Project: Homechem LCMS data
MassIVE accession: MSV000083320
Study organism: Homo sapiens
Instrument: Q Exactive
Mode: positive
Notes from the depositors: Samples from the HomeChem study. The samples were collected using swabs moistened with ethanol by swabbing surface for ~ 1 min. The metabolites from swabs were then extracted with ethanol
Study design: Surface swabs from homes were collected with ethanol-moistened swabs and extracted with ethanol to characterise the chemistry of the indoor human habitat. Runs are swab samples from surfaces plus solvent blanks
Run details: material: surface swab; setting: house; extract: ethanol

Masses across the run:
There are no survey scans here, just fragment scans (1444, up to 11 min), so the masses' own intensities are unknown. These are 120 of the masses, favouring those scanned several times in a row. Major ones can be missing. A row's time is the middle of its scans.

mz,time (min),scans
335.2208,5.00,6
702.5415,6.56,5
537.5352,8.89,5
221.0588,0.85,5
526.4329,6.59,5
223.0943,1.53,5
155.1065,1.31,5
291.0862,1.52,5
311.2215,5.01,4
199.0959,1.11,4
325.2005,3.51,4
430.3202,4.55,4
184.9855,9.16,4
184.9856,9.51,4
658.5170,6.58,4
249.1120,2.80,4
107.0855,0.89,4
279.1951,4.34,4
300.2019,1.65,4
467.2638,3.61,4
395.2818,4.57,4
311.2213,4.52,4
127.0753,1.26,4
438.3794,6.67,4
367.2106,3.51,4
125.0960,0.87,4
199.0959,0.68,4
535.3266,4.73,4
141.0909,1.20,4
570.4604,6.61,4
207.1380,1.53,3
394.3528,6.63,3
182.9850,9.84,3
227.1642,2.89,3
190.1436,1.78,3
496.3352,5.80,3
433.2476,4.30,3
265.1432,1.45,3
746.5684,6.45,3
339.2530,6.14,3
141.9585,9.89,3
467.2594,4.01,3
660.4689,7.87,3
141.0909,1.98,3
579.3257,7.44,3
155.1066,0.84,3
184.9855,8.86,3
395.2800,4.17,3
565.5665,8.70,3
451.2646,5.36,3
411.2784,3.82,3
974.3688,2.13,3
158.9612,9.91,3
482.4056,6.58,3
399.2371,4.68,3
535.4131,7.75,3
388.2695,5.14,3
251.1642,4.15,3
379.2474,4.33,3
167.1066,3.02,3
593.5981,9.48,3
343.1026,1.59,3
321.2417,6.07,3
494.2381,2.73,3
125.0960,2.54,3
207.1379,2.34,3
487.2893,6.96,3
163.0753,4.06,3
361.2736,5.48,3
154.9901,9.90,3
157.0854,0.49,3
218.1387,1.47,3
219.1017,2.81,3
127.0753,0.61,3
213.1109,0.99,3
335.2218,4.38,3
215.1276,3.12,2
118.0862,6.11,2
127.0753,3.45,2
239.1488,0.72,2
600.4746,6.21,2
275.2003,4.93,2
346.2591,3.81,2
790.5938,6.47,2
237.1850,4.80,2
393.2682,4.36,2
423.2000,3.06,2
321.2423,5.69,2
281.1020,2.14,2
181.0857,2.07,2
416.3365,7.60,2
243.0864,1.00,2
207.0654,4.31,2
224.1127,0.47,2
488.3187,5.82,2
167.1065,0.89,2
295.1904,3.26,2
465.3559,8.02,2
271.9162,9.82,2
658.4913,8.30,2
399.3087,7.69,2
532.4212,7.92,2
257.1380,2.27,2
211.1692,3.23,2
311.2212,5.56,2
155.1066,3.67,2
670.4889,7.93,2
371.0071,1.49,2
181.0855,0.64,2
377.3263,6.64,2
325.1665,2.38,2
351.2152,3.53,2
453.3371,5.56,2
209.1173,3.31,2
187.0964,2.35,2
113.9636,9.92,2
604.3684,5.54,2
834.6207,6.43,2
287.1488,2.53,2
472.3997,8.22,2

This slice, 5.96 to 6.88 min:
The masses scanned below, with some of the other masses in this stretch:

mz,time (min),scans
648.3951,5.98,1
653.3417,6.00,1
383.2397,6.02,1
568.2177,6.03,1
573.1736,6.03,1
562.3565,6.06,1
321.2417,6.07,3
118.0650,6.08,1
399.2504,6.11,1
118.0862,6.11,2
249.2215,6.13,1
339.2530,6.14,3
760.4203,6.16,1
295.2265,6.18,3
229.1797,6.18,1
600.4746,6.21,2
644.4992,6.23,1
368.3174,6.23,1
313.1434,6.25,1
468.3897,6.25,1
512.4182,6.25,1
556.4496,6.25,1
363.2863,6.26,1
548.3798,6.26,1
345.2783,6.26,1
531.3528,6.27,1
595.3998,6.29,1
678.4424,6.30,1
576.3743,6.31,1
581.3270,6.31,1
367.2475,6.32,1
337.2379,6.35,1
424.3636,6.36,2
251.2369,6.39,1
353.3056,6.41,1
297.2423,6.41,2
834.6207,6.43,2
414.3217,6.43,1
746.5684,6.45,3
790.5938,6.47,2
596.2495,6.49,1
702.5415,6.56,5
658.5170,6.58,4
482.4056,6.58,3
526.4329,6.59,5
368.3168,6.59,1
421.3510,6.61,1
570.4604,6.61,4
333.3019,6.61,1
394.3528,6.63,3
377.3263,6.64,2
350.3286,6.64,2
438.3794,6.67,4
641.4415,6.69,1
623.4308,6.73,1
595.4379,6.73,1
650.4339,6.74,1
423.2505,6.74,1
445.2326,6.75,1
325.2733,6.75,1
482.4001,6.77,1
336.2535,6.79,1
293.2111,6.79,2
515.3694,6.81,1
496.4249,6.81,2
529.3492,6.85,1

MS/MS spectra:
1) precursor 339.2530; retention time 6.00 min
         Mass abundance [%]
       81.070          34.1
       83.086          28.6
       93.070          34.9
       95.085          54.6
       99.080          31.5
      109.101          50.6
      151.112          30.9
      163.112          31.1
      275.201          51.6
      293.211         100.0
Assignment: A weak lead: FA 18:3;O2 ethyl ester, C20H34O4, [M+H]+.
Peak formulas, by exact mass:
81.070: C6H9+
83.086: C6H11+
93.070: C7H9+
95.085: C7H11+
99.080: C6H11O+
109.101: C8H13+
151.112: C10H15O+
163.112: C11H15O+
275.201: C18H27O2+
293.211: C18H29O3+ (C2H6O lost)

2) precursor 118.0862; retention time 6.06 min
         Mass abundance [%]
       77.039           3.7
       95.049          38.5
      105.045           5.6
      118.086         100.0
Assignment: Tentative composition C5H12NO2+.

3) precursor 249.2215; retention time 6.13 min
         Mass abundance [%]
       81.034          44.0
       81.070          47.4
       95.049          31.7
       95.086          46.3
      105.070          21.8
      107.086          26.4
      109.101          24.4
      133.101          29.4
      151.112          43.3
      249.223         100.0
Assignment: The ion is C17H29O+.
Peak formulas, by exact mass:
81.034: C5H5O+
81.070: C6H9+
95.049: C6H7O+
95.086: C7H11+
105.070: C8H9+
107.086: C8H11+
109.101: C8H13+
133.101: C10H13+
151.112: C10H15O+ (C7H14 lost)
249.223: C17H29O+ precursor

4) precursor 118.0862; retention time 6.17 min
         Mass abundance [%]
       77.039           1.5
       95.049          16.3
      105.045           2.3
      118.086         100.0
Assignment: Tentative composition C5H12NO2+.

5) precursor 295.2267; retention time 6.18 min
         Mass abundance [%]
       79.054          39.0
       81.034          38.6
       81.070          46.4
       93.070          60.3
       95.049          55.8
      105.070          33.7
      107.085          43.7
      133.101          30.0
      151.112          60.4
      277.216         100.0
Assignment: C18H31O3+; most likely C18H30O3 as [M+H]+. No structure assigned. Class: Fatty Acyls.
Peak formulas, by exact mass:
79.054: C6H7+
81.034: C5H5O+
81.070: C6H9+
93.070: C7H9+
95.049: C6H7O+
105.070: C8H9+
107.085: C8H11+
133.101: C10H13+
151.112: C10H15O+
277.216: C18H29O2+ (H2O lost)

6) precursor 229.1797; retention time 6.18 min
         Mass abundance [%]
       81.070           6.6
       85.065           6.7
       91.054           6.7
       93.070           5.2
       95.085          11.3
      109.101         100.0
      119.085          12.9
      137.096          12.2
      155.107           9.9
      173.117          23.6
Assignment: C13H25O3+; most likely C13H24O3 as [M+H]+. No structure assigned. Class: Fatty Acyls.
Structure candidates for C13H24O3 [M+H]+, most likely first:
15% butyl 9-oxononanoate, CCCCOC(=O)CCCCCCCC=O
5% butyl 8-oxononanoate, CCCCOC(=O)CCCCCCC(C)=O
80% not listed
Peak formulas, by exact mass:
81.070: C6H9+
85.065: C5H9O+
91.054: C7H7+
93.070: C7H9+
95.085: C7H11+
109.101: C8H13+
119.085: C9H11+
155.107: C9H15O2+ (C4H10O lost)
173.117: C9H17O3+ (C4H8 lost)

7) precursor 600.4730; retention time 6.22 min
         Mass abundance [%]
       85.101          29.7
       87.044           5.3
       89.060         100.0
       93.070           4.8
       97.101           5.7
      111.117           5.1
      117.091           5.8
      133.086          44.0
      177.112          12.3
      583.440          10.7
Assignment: Low-mass fragments fit 133.086 C6H13O3+, 117.091 C6H13O2+, 111.117 C8H15+, 97.101 C7H13+, 89.060 C4H9O2+, 87.044 C4H7O2+, 85.101 C6H13+. Often a marker: 133.086 (polyethylene glycol unit), 89.060 (polyethylene glycol unit); isomers are possible. No formula scored well. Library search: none.

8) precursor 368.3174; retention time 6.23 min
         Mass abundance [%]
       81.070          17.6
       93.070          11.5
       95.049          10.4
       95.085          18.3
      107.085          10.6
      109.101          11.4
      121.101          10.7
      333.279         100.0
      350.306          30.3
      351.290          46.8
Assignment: The ion is C22H42NO3+.
Peak formulas, by exact mass:
81.070: C6H9+
93.070: C7H9+
95.049: C6H7O+
95.085: C7H11+
107.085: C8H11+
109.101: C8H13+
333.279: C22H37O2+ (H2O + NH3 lost)
350.306: C22H40NO2+ (H2O lost)
351.290: C22H39O3+ (NH3 lost)

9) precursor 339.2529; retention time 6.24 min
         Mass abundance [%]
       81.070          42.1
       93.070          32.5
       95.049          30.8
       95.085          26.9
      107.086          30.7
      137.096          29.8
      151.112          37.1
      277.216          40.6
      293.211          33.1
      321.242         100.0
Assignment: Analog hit: FA 18:3;O | [M+H]+ | delta +44.0262 | +C2H4O. Ion C20H35O4+, neutral C20H34O4. The scaffold is a hypothesis.
Peak formulas, by exact mass:
81.070: C6H9+
93.070: C7H9+
95.049: C6H7O+
95.085: C7H11+
107.086: C8H11+
137.096: C9H13O+
151.112: C10H15O+
277.216: C18H29O2+ (C2H6O2 lost)
321.242: C20H33O3+ (H2O lost)

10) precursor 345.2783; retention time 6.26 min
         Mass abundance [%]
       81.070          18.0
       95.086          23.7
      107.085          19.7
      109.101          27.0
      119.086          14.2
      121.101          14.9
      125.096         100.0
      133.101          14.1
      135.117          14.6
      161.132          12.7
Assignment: The ion is C23H37O2+.
Structure candidates for C23H36O2 [M+H]+, most likely first:
13% 2,6,10,14-tetramethyl-18-oxononadeca-2,6,10,14-tetraenal, CC(=O)CCC=C(C)CCC=C(C)CCC=C(C)CCC=C(C)C=O
87% not listed
Peak formulas, by exact mass:
81.070: C6H9+
95.086: C7H11+
107.085: C8H11+
109.101: C8H13+
119.086: C9H11+
133.101: C10H13+
135.117: C10H15+
161.132: C12H17+

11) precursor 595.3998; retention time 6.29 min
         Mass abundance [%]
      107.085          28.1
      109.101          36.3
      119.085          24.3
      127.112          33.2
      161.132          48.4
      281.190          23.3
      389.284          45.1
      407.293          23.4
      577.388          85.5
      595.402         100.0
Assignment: Tentative composition C37H55O6+. Another ion of the same compound would help confirm this.
Peak formulas, by exact mass:
107.085: C8H11+
109.101: C8H13+
119.085: C9H11+
127.112: C8H15O+
161.132: C12H17+
281.190: C20H25O+
389.284: C28H37O+
407.293: C28H39O2+
577.388: C37H53O5+ (H2O lost)
595.402: C37H55O6+ precursor

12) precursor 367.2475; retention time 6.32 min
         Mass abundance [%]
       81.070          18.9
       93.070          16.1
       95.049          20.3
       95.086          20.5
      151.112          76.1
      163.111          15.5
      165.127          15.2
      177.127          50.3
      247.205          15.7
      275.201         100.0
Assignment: C21H35O5+; most likely C21H34O5 as [M+H]+. No structure assigned.
Peak formulas, by exact mass:
81.070: C6H9+
93.070: C7H9+
95.049: C6H7O+
95.086: C7H11+
151.112: C10H15O+
163.111: C11H15O+
165.127: C11H17O+
177.127: C12H17O+
247.205: C17H27O+
275.201: C18H27O2+ (C3H8O3 lost)

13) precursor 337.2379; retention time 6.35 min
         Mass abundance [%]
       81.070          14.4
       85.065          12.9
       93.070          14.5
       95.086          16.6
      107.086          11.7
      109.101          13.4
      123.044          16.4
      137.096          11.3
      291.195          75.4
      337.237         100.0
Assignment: The ion is C20H33O4+.
Peak formulas, by exact mass:
81.070: C6H9+
85.065: C5H9O+
93.070: C7H9+
95.086: C7H11+
107.086: C8H11+
109.101: C8H13+
123.044: C7H7O2+
137.096: C9H13O+
291.195: C18H27O3+ (C2H6O lost)
337.237: C20H33O4+ precursor

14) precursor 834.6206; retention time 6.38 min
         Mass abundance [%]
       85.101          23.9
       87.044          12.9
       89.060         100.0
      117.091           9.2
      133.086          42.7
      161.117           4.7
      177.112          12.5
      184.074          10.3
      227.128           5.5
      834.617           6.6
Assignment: Low-mass fragments fit 133.086 C6H13O3+, 89.060 C4H9O2+, 87.044 C4H7O2+, 85.101 C6H13+. Often a marker: 133.086 (polyethylene glycol unit), 89.060 (polyethylene glycol unit); isomers are possible. No formula scored well. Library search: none.

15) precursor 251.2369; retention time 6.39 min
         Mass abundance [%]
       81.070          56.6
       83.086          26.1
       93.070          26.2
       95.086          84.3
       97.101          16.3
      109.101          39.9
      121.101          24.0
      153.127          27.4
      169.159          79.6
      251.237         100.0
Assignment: The ion is C17H31O+.
Peak formulas, by exact mass:
81.070: C6H9+
83.086: C6H11+
93.070: C7H9+
95.086: C7H11+
97.101: C7H13+
109.101: C8H13+
153.127: C10H17O+ (C7H14 lost)
169.159: C11H21O+ (C6H10 lost)
251.237: C17H31O+ precursor

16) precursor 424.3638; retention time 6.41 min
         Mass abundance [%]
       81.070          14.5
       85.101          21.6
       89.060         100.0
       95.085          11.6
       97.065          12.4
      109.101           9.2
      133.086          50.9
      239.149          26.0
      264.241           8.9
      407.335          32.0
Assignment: [M+NH4]+ of C22H46O6; probably Laureth-5, CCCCCCCCCCCCOCCOCCOCCOCCOCCO or a near isomer. Class: Organooxygen compounds.
Peak formulas, by exact mass:
81.070: C6H9+
85.101: C6H13+
95.085: C7H11+
97.065: C6H9O+
109.101: C8H13+
239.149: C10H23O6+
407.335: C22H47O6+ (NH3 lost)

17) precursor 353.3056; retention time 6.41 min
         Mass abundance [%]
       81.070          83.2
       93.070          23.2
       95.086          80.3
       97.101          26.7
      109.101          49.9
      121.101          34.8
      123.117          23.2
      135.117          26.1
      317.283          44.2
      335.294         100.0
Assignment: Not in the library, but it fragments like FA 20:2 offset by +44.0262 = +C2H4O. Likely C22H40O3, observed as [M+H]+. The formula is firmer than the structure.
Peak formulas, by exact mass:
81.070: C6H9+
93.070: C7H9+
95.086: C7H11+
97.101: C7H13+
109.101: C8H13+
123.117: C9H15+
135.117: C10H15+
317.283: C22H37O+ (2 H2O lost)
335.294: C22H39O2+ (H2O lost)

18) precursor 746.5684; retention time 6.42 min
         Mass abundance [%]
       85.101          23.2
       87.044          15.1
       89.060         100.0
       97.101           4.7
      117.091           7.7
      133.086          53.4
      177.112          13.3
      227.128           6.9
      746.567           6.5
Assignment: Low-mass fragments fit 133.086 C6H13O3+, 117.091 C6H13O2+, 89.060 C4H9O2+, 87.044 C4H7O2+, 85.101 C6H13+. Often a marker: 133.086 (polyethylene glycol unit), 89.060 (polyethylene glycol unit); isomers are possible. No formula scored well. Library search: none.

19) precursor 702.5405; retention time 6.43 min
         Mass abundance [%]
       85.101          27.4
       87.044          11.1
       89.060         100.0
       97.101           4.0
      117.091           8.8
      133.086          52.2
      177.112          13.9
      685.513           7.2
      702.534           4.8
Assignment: C35H76NO12+; most likely C35H72O12 as [M+NH4]+. No structure assigned. Class: Organooxygen compounds.
Structure candidates for C35H72O12 [M+NH4]+, most likely first:
47% CCCCCCCCCCCCCOCCOCCOCCOCCOCCOCCOCCOCCOCCOCCOCCO
4% CC(C)CCCCCCCCCCOCCOCCOCCOCCOCCOCCOCCOCCOCCOCCOCCO
49% not listed
Peak formulas, by exact mass:
85.101: C6H13+
87.044: C4H7O2+
89.060: C4H9O2+
97.101: C7H13+
117.091: C6H13O2+
133.086: C6H13O3+
177.112: C8H17O4+
702.534: C35H76NO12+ precursor

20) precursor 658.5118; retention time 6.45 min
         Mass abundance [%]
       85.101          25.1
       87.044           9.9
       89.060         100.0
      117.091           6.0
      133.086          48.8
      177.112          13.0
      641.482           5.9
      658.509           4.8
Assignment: [M+NH4]+ of C33H68O11; a weak lead is C13-Alcohol-10-ethoxylate, CCCCCCCCCCCCCOCCOCCOCCOCCOCCOCCOCCOCCOCCOCCO or something close to it. Class: Organooxygen compounds.
Structure candidates for C33H68O11 [M+NH4]+, most likely first:
41% C13-Alcohol-10-ethoxylate, CCCCCCCCCCCCCOCCOCCOCCOCCOCCOCCOCCOCCOCCOCCO
5% CC(C)CCCCCCCCCCOCCOCCOCCOCCOCCOCCOCCOCCOCCOCCO
54% not listed
Peak formulas, by exact mass:
85.101: C6H13+
87.044: C4H7O2+
89.060: C4H9O2+
117.091: C6H13O2+
133.086: C6H13O3+
177.112: C8H17O4+
641.482: C33H69O11+ (NH3 lost)
658.509: C33H72NO11+ precursor

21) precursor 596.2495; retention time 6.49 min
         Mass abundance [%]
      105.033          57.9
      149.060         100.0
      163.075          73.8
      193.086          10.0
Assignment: C32H38NO10+; most likely C32H34O10 as [M+NH4]+. No structure assigned.
Peak formulas, by exact mass:
105.033: C7H5O+
149.060: C9H9O2+
163.075: C10H11O2+
193.086: C11H13O3+

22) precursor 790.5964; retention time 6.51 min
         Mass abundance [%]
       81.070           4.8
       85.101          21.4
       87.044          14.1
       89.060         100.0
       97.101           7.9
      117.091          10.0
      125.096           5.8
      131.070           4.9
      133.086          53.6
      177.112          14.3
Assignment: Low-mass fragments fit 133.086 C6H13O3+, 117.091 C6H13O2+, 97.101 C7H13+, 89.060 C4H9O2+, 87.044 C4H7O2+, 85.101 C6H13+. Often a marker: 133.086 (polyethylene glycol unit), 89.060 (polyethylene glycol unit); isomers are possible. No formula scored well. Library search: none.

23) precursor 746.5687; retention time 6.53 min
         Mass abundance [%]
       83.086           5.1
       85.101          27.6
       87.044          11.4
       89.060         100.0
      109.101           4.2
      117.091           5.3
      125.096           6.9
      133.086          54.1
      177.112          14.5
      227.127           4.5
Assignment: Low-mass fragments fit 133.086 C6H13O3+, 117.091 C6H13O2+, 89.060 C4H9O2+, 87.044 C4H7O2+, 85.101 C6H13+, 83.086 C6H11+. Often a marker: 133.086 (polyethylene glycol unit), 89.060 (polyethylene glycol unit); isomers are possible. No formula scored well. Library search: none.

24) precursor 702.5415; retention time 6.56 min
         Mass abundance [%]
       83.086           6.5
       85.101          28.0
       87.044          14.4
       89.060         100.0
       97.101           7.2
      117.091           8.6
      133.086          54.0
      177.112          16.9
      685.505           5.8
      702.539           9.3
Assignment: Low-mass fragments fit 133.086 C6H13O3+, 97.101 C7H13+, 89.060 C4H9O2+, 87.044 C4H7O2+, 85.101 C6H13+, 83.086 C6H11+. Often a marker: 133.086 (polyethylene glycol unit), 89.060 (polyethylene glycol unit); isomers are possible. No formula scored well. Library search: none.

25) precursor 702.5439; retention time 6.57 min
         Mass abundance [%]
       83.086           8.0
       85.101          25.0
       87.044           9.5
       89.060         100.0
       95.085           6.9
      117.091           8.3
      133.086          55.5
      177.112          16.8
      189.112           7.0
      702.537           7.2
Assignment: Low-mass fragments fit 133.086 C6H13O3+, 117.091 C6H13O2+, 95.085 C7H11+, 89.060 C4H9O2+, 87.044 C4H7O2+, 85.101 C6H13+, 83.086 C6H11+. Often a marker: 133.086 (polyethylene glycol unit), 89.060 (polyethylene glycol unit); isomers are possible. No formula scored well. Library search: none.

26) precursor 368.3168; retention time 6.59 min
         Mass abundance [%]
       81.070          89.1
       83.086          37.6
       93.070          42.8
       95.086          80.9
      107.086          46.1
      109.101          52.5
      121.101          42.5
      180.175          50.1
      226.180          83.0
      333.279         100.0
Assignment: C22H42NO3+; most likely C22H41NO3 as [M+H]+. No structure assigned.
Peak formulas, by exact mass:
81.070: C6H9+
83.086: C6H11+
93.070: C7H9+
95.086: C7H11+
107.086: C8H11+
109.101: C8H13+
180.175: C12H22N+
226.180: C13H24NO2+
333.279: C22H37O2+ (H2O + NH3 lost)

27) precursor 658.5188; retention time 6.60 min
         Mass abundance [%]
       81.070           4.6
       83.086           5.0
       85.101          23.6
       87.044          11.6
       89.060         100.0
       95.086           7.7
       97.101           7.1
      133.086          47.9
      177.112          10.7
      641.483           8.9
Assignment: Low-mass fragments fit 133.086 C6H13O3+, 97.101 C7H13+, 95.086 C7H11+, 89.060 C4H9O2+, 87.044 C4H7O2+, 85.101 C6H13+, 83.086 C6H11+. Often a marker: 133.086 (polyethylene glycol unit), 89.060 (polyethylene glycol unit); isomers are possible. No formula scored well. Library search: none.

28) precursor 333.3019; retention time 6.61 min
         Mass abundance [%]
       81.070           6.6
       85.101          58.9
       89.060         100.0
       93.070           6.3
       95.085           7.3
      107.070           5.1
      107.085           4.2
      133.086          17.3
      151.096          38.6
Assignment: [M+H]+ of C19H40O4; a weak lead is 2-[2-(2-tridecoxyethoxy)ethoxy]ethanol, CCCCCCCCCCCCCOCCOCCOCCO or something close to it. Class: Organooxygen compounds.
Structure candidates for C19H40O4 [M+H]+, most likely first:
18% 2-[2-(2-tridecoxyethoxy)ethoxy]ethanol, CCCCCCCCCCCCCOCCOCCOCCO
82% not listed
Peak formulas, by exact mass:
81.070: C6H9+
85.101: C6H13+
93.070: C7H9+
95.085: C7H11+
107.070: C4H11O3+
107.085: C8H11+
151.096: C6H15O4+

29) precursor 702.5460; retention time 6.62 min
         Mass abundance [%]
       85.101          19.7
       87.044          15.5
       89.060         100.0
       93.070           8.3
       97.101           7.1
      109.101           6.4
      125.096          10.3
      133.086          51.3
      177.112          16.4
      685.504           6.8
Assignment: Low-mass fragments fit 133.086 C6H13O3+, 109.101 C8H13+, 97.101 C7H13+, 93.070 C7H9+, 89.060 C4H9O2+, 87.044 C4H7O2+, 85.101 C6H13+. Often a marker: 133.086 (polyethylene glycol unit), 89.060 (polyethylene glycol unit); isomers are possible. No formula scored well. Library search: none.

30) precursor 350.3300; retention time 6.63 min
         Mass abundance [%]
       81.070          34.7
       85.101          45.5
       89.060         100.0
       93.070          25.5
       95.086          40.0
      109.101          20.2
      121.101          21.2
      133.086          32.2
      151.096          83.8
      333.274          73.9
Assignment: Comes out with scan 28, and together they fit one molecule, C19H40O4, as [M+H]+ there and [M+NH4]+ here. Without that clue: Low-mass fragments fit 109.101 C8H13+, 95.086 C7H11+, 93.070 C7H9+, 89.060 C4H9O2+, 85.101 C6H13+, 81.070 C6H9+. Often a marker: 89.060 (polyethylene glycol unit); isomers are possible. No formula scored well. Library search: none.

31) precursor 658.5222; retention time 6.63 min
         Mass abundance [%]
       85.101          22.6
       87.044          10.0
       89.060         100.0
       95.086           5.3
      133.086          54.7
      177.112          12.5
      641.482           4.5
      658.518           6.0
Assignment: Low-mass fragments fit 133.086 C6H13O3+, 95.086 C7H11+, 89.060 C4H9O2+, 87.044 C4H7O2+, 85.101 C6H13+. Often a marker: 133.086 (polyethylene glycol unit), 89.060 (polyethylene glycol unit); isomers are possible. Ranked ion formulas (unconfirmed): C37H72NO8+, score 0.27. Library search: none.

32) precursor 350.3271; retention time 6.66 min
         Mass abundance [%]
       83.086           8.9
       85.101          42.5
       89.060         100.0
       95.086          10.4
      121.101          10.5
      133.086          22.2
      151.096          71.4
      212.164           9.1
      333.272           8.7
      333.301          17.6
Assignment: Elutes with scan 28, and the two masses fit one molecule, C19H40O4, as [M+H]+ there and [M+NH4]+ here. That would make the ion C19H44NO4+.
Structure candidates for C19H40O4 [M+NH4]+, most likely first:
50% 2-[2-(2-tridecoxyethoxy)ethoxy]ethanol, CCCCCCCCCCCCCOCCOCCOCCO
9% 2-[2-(2-tridecan-2-yloxyethoxy)ethoxy]ethanol, CCCCCCCCCCCC(C)OCCOCCOCCO
41% not listed
Peak formulas, by exact mass:
83.086: C6H11+
85.101: C6H13+
95.086: C7H11+
151.096: C6H15O4+

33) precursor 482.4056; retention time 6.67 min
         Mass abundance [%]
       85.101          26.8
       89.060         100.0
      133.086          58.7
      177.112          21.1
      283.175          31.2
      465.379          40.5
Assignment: C25H56NO7+; most likely C25H52O7 as [M+NH4]+. No structure assigned. Class: Organooxygen compounds.
Peak formulas, by exact mass:
85.101: C6H13+
283.175: C12H27O7+
465.379: C25H53O7+ (NH3 lost)

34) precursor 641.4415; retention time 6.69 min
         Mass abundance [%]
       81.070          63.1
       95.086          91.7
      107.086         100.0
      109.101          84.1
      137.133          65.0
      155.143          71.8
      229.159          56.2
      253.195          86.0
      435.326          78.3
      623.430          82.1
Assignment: The ion is C39H61O7+.
Peak formulas, by exact mass:
81.070: C6H9+
95.086: C7H11+
107.086: C8H11+
109.101: C8H13+
137.133: C10H17+
155.143: C10H19O+
229.159: C16H21O+
253.195: C19H25+
435.326: C30H43O2+
623.430: C39H59O6+ (H2O lost)

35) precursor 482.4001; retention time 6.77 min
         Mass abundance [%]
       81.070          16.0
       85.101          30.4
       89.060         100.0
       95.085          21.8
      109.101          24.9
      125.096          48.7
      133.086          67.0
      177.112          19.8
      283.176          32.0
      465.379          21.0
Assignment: Low-mass fragments fit 133.086 C6H13O3+, 109.101 C8H13+, 95.085 C7H11+, 89.060 C4H9O2+, 85.101 C6H13+, 81.070 C6H9+. Often a marker: 133.086 (polyethylene glycol unit), 89.060 (polyethylene glycol unit); isomers are possible. No formula scored well. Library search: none.

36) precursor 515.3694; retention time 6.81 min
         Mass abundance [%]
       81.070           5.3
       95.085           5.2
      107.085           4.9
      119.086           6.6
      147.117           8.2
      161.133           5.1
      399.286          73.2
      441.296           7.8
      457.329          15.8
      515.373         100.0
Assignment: Tentative composition C30H52NaO5+. This scan alone may not settle the call.
Peak formulas, by exact mass:
81.070: C6H9+
95.085: C7H11+
107.085: C8H11+
119.086: C9H11+
147.117: C11H15+
161.133: C12H17+
399.286: C24H40NaO3+
441.296: C26H42NaO4+ (C4H10O lost)
515.373: C30H52NaO5+ precursor

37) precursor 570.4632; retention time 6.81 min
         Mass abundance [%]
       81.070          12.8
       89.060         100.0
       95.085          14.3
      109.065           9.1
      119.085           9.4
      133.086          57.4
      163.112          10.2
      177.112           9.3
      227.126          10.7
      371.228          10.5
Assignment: Low-mass fragments fit 133.086 C6H13O3+, 119.085 C9H11+, 109.065 C7H9O+, 95.085 C7H11+, 89.060 C4H9O2+, 81.070 C6H9+. Often a marker: 133.086 (polyethylene glycol unit), 89.060 (polyethylene glycol unit); isomers are possible. No formula scored well. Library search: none.

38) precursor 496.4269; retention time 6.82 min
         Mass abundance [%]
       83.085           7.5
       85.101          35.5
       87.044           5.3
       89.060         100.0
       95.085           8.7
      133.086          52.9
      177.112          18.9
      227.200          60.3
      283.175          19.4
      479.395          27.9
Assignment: Low-mass fragments fit 133.086 C6H13O3+, 95.085 C7H11+, 89.060 C4H9O2+, 87.044 C4H7O2+, 85.101 C6H13+, 83.085 C6H11+. Often a marker: 133.086 (polyethylene glycol unit), 89.060 (polyethylene glycol unit); isomers are possible. No formula scored well. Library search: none.

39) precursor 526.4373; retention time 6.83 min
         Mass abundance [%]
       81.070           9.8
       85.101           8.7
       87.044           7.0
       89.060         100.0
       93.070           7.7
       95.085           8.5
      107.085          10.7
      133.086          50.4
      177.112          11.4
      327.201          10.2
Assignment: Low-mass fragments fit 133.086 C6H13O3+, 107.085 C8H11+, 95.085 C7H11+, 93.070 C7H9+, 89.060 C4H9O2+, 87.044 C4H7O2+, 85.101 C6H13+, 81.070 C6H9+. Often a marker: 133.086 (polyethylene glycol unit), 89.060 (polyethylene glycol unit); isomers are possible. No formula scored well. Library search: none.

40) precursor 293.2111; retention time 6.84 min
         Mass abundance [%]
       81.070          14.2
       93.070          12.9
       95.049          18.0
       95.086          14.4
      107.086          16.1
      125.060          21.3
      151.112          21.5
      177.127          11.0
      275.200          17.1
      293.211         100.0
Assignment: A weak lead: FA 18:4;O, C18H28O3, [M+H]+.
Peak formulas, by exact mass:
81.070: C6H9+
93.070: C7H9+
95.049: C6H7O+
95.086: C7H11+
107.086: C8H11+
125.060: C7H9O2+
151.112: C10H15O+
177.127: C12H17O+
275.200: C18H27O2+ (H2O lost)
293.211: C18H29O3+ precursor

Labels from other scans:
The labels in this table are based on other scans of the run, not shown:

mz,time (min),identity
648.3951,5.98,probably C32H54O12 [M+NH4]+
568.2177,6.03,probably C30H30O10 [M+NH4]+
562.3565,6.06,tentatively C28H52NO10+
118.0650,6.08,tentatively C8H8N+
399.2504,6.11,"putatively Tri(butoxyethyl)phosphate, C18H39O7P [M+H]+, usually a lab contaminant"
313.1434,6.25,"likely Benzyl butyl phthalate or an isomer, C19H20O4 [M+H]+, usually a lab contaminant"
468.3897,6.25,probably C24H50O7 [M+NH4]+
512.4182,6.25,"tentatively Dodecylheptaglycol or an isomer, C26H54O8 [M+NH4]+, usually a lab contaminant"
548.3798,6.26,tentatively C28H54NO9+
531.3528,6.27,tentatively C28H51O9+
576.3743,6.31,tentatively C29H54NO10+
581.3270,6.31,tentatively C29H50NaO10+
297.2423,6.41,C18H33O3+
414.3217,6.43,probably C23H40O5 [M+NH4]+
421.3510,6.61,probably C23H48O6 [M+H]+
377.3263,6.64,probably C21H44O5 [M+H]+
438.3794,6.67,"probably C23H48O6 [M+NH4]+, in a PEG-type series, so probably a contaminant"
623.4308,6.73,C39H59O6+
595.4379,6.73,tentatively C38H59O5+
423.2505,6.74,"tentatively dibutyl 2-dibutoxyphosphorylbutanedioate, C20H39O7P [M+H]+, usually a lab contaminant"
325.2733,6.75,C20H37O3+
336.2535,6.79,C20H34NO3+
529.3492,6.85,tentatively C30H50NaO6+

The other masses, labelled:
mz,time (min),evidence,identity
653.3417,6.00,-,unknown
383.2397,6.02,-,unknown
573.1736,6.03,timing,probably [M+Na]+ of the molecule that gives 568.2177 (C30H30O10)
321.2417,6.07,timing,probably [M+H-H2O]+ of the molecule that gives 339.2530 (tentatively FA 18:3;O2 ethyl ester)
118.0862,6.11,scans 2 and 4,tentatively C5H12NO2+
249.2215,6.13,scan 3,C17H29O+
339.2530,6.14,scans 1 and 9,"tentatively FA 18:3;O2 ethyl ester, C20H34O4 [M+H]+"
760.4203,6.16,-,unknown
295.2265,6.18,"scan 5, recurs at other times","probably C18H30O3 [M+H]+ (perhaps background, or a peak's tail)"
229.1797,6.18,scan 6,probably C13H24O3 [M+H]+
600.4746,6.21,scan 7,unknown
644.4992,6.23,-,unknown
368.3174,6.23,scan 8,C22H42NO3+
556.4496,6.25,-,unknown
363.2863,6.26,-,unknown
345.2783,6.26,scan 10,C23H37O2+
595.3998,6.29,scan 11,tentatively C37H55O6+
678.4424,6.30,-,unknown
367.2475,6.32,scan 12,probably C21H34O5 [M+H]+
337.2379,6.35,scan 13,C20H33O4+
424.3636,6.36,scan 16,"likely Laureth-5 or an isomer, C22H46O6 [M+NH4]+, usually a lab contaminant"
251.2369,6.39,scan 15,C17H31O+
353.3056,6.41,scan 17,probably C22H40O3 [M+H]+
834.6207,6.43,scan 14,unknown
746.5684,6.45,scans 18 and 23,unknown
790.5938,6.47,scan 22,unknown
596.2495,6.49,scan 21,probably C32H34O10 [M+NH4]+
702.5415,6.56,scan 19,probably C35H72O12 [M+NH4]+
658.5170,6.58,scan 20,"tentatively C13-Alcohol-10-ethoxylate or an isomer, C33H68O11 [M+NH4]+, usually a lab contaminant"
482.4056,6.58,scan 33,"probably C25H52O7 [M+NH4]+, in a PEG-type series, so probably a contaminant"
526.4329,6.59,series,"likely a PEG-type polymer or detergent, in a series 44.026 Da apart in neutral mass"
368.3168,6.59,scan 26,probably C22H41NO3 [M+H]+
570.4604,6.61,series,"likely a PEG-type polymer or detergent, in a series 44.026 Da apart in neutral mass"
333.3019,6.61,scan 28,"tentatively 2-[2-(2-tridecoxyethoxy)ethoxy]ethanol or an isomer, C19H40O4 [M+H]+, usually a lab contaminant"
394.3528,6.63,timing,probably [M+NH4]+ of the molecule that gives 377.3263 (C21H44O5)
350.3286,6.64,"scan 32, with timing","probably [M+NH4]+ of the molecule that gives 333.3019 (tentatively 2-[2-(2-tridecoxyethoxy)ethoxy]ethanol or an isomer), usually a lab contaminant"
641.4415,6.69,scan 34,C39H61O7+
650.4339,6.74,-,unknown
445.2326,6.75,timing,"probably [M+Na]+ of the molecule that gives 423.2505 (tentatively dibutyl 2-dibutoxyphosphorylbutanedioate), usually a lab contaminant"
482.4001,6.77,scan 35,unknown
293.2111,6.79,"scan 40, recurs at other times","tentatively FA 18:4;O, C18H28O3 [M+H]+ (perhaps background, or a peak's tail)"
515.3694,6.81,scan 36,tentatively C30H52NaO5+
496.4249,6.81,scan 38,unknown

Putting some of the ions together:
- At 6.03 min, 2 masses probably come from one molecule, C30H30O10: 568.2177 [M+NH4]+ and 573.1736 [M+Na]+.
- At 6.14 min, 2 masses probably come from one molecule, tentatively FA 18:3;O2 ethyl ester (C20H34O4): 339.2530 [M+H]+ and 321.2417 [M+H-H2O]+.
- At 6.61 min, 2 masses probably come from one molecule, tentatively 2-[2-(2-tridecoxyethoxy)ethoxy]ethanol or an isomer (C19H40O4), usually a lab contaminant: 333.3019 [M+H]+ and 350.3286 [M+NH4]+.
- At 6.64 min, 2 masses probably come from one molecule, C21H44O5: 377.3263 [M+H]+ and 394.3528 [M+NH4]+.
- At 6.74 min, 2 masses probably come from one molecule, tentatively dibutyl 2-dibutoxyphosphorylbutanedioate (C20H39O7P), usually a lab contaminant: 423.2505 [M+H]+ and 445.2326 [M+Na]+.